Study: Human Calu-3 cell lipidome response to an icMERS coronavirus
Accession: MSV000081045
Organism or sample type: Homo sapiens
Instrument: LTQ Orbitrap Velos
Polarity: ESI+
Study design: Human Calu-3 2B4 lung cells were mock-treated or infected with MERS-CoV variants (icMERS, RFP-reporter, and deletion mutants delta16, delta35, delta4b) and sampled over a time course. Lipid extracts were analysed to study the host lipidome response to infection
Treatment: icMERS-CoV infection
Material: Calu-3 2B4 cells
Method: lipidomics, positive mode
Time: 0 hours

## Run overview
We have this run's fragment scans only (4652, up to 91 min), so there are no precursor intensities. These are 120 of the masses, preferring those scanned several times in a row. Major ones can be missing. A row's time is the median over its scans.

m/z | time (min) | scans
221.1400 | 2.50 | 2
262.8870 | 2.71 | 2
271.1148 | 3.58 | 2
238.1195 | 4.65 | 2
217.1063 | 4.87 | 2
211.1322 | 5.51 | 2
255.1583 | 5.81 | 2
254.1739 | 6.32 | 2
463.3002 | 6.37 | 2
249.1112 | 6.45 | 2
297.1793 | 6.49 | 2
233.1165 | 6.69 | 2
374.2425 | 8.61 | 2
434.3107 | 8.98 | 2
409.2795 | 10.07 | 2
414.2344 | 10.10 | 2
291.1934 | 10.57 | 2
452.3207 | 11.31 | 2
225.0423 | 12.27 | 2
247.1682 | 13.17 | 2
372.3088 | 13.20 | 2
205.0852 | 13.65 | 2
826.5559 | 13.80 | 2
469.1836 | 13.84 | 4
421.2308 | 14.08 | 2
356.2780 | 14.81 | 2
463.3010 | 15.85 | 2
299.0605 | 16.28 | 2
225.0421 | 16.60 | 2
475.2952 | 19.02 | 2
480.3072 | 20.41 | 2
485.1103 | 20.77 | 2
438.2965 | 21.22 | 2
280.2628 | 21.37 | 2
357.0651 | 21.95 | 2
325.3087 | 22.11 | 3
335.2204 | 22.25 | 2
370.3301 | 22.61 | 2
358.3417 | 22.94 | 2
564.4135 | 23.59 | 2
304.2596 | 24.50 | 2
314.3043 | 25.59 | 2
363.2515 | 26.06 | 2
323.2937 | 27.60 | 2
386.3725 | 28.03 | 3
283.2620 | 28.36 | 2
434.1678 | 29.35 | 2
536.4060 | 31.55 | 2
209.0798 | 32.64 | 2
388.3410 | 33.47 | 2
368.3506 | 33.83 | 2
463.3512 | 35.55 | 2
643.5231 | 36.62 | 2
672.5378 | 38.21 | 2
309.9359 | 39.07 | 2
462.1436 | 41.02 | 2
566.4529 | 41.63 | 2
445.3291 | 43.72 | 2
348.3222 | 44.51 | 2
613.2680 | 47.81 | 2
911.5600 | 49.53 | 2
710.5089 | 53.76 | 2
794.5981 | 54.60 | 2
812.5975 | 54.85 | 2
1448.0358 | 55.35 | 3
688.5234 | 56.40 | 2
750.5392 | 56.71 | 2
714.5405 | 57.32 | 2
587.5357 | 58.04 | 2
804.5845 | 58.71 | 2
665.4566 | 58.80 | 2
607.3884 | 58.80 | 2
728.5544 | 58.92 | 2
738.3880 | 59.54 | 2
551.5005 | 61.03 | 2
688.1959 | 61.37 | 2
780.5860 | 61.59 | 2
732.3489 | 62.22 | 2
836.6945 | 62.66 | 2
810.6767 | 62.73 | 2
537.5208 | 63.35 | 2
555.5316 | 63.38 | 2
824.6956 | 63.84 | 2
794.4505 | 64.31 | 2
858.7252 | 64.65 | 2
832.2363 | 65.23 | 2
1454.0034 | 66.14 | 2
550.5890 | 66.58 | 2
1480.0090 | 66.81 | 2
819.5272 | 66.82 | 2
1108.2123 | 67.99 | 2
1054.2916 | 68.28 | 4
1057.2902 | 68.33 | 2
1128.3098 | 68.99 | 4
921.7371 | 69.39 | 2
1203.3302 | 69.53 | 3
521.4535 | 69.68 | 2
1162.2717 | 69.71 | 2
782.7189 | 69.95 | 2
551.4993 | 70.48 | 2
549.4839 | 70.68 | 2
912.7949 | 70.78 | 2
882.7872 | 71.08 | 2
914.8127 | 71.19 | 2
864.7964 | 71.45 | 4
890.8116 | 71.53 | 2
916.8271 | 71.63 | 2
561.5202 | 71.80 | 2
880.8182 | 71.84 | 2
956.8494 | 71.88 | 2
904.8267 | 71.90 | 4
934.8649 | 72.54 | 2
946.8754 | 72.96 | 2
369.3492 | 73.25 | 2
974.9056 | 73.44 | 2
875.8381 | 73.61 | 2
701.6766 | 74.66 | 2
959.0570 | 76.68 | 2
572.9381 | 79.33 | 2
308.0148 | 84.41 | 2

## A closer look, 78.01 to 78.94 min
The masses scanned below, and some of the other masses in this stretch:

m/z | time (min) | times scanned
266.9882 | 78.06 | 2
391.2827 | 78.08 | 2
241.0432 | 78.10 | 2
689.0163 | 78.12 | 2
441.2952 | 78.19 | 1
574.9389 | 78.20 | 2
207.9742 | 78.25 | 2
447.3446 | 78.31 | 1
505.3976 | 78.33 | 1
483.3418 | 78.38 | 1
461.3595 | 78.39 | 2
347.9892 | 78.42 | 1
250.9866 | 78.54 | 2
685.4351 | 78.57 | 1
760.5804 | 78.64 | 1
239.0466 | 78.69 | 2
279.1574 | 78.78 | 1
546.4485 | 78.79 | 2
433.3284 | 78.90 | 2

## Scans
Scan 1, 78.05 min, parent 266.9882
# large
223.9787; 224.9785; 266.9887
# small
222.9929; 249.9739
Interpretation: Reads as inorganic or metal-containing ion.

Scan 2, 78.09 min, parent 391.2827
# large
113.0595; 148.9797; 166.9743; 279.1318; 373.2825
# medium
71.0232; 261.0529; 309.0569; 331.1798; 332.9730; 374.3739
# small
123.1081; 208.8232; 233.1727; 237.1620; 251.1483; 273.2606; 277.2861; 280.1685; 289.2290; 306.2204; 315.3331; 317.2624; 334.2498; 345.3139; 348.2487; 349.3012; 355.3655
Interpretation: Best ion formula, uncertain: C24H39O4+. Much of the strong signal is not assigned to this ion.

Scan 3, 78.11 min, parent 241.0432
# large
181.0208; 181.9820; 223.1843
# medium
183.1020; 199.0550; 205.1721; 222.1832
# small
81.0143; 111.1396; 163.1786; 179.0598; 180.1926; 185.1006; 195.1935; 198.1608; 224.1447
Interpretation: Reads as inorganic or metal-containing ion. This scan alone may not settle the call.

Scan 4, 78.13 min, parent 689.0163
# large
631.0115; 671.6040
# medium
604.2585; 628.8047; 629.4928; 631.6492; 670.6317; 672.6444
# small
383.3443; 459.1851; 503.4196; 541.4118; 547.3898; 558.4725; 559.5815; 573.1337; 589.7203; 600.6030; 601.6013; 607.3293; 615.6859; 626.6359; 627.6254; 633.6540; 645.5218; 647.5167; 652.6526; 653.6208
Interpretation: Reads as inorganic or metal-containing ion. This scan alone may not settle the call.

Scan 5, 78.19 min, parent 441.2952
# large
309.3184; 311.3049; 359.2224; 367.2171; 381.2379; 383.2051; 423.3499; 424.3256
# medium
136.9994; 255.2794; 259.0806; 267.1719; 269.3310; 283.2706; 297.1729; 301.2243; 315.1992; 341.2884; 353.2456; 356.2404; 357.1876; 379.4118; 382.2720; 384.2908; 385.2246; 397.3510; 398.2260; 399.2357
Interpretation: Best ion formula, uncertain: C26H42NaO4+. This ion alone may not settle the call.

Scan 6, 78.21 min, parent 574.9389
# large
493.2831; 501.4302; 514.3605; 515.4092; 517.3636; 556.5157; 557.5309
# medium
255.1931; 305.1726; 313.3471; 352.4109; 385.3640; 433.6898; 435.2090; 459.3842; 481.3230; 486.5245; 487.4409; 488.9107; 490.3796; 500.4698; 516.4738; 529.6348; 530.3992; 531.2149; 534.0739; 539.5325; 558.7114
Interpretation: Reads as inorganic or metal-containing ion. This scan alone may not settle the call.

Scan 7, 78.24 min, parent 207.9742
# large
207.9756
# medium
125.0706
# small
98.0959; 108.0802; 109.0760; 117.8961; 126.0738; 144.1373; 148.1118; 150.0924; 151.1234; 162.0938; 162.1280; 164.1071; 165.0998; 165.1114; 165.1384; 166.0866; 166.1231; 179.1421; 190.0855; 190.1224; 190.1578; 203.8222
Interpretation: Not annotated.

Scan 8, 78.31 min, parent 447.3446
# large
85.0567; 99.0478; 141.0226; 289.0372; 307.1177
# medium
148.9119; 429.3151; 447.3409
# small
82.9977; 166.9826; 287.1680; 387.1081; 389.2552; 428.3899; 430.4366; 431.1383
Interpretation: Best ion formula, uncertain: C28H47O4+. This scan alone may not settle the call. Much of the strong signal is not assigned to this ion.

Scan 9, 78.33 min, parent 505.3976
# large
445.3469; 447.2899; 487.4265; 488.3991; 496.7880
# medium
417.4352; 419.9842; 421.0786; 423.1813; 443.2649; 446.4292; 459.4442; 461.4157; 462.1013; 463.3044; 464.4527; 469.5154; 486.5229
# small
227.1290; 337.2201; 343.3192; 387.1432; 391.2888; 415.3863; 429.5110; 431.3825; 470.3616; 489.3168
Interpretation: Best ion formula, uncertain: C30H53N2O4+. This scan alone may not settle the call.

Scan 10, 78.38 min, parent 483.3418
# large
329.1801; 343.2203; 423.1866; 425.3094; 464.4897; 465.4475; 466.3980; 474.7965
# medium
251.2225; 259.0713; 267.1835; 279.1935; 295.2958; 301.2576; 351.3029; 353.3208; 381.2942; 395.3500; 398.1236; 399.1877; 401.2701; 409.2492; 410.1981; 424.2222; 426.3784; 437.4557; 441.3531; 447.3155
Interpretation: Best ion formula, uncertain: C29H48NaO4+. This scan alone may not settle the call.

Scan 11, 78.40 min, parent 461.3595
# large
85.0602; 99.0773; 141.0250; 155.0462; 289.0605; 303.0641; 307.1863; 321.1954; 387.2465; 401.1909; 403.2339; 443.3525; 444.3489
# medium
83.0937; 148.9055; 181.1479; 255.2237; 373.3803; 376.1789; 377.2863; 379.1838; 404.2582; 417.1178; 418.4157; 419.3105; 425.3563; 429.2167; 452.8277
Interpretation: Best ion formula, uncertain: C29H49O4+. Much of the strong signal is not assigned to this ion.

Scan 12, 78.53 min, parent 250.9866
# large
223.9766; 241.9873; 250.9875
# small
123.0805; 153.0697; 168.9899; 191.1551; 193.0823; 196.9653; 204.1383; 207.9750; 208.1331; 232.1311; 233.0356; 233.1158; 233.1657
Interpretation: Reads as inorganic or metal-containing ion.

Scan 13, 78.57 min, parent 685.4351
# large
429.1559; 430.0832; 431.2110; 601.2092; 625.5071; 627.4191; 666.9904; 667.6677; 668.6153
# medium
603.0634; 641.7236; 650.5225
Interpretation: Best ion formula, uncertain: C42H63NaO4P+. This ion alone may not settle the call.

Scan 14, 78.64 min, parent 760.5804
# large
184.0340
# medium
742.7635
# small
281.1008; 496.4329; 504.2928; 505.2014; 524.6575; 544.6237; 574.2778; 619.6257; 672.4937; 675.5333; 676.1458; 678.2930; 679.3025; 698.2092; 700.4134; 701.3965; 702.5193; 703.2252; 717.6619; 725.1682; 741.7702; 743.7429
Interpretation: Best ion formula, uncertain: C42H83NO8P+.

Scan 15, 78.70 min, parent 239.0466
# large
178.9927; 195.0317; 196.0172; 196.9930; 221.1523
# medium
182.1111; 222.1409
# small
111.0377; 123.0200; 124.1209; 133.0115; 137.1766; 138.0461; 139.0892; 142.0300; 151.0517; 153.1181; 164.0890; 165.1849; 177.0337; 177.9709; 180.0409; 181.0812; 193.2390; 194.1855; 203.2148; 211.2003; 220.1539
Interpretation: Reads as inorganic or metal-containing ion. This scan alone may not settle the call.

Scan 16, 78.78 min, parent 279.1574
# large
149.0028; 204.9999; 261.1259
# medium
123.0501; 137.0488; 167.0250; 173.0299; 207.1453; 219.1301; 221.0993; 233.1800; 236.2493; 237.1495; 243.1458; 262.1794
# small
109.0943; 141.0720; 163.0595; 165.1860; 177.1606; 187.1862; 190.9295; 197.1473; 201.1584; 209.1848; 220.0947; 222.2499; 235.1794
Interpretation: The ion is C16H23O4+. This scan alone may not settle the call. Much of the strong signal is not assigned to this ion.

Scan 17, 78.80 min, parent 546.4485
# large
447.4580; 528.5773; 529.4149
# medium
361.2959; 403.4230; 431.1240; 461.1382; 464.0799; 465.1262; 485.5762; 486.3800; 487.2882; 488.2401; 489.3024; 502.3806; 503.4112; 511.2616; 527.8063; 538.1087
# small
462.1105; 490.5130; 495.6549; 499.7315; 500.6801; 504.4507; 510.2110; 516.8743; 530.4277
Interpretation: Best ion formula, uncertain: C34H60NO4+.

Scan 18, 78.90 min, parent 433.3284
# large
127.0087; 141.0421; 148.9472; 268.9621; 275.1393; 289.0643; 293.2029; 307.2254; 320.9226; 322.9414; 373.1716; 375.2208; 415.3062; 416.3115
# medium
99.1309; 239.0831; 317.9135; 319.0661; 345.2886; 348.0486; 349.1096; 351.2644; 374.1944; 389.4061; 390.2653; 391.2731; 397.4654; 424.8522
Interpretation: Best ion formula, uncertain: C27H45O4+. This scan alone may not settle the call. Much of the strong signal is not assigned to this ion.

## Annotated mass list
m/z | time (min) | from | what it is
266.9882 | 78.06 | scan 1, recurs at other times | probably an inorganic or metal-containing ion (perhaps background, or a peak's tail)
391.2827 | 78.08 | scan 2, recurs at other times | tentatively C24H39O4+ (the spectrum may be mixed) (perhaps background, or a peak's tail)
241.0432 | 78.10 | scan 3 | probably an inorganic or metal-containing ion
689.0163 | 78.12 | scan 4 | probably an inorganic or metal-containing ion
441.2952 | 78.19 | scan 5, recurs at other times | tentatively C26H42NaO4+ (perhaps background, or a peak's tail)
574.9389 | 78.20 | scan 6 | probably an inorganic or metal-containing ion
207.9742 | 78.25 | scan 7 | not assigned
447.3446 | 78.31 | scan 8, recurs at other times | tentatively C28H47O4+ (the spectrum may be mixed) (perhaps background, or a peak's tail)
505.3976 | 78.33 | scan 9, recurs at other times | tentatively C30H53N2O4+ (perhaps background, or a peak's tail)
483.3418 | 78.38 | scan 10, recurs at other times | tentatively C29H48NaO4+ (perhaps background, or a peak's tail)
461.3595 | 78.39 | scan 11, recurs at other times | tentatively C29H49O4+ (the spectrum may be mixed) (perhaps background, or a peak's tail)
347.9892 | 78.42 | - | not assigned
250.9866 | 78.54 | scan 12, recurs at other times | probably an inorganic or metal-containing ion (perhaps background, or a peak's tail)
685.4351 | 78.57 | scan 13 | tentatively C42H63NaO4P+
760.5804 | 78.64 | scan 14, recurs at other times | tentatively C42H83NO8P+ (perhaps background, or a peak's tail)
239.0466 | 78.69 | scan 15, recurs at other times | probably an inorganic or metal-containing ion (perhaps background, or a peak's tail)
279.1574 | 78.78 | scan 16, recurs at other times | probably C16H23O4+ (the spectrum may be mixed) (perhaps background, or a peak's tail)
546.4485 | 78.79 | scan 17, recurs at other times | tentatively C34H60NO4+ (perhaps background, or a peak's tail)
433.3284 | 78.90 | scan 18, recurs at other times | tentatively C27H45O4+ (the spectrum may be mixed) (perhaps background, or a peak's tail)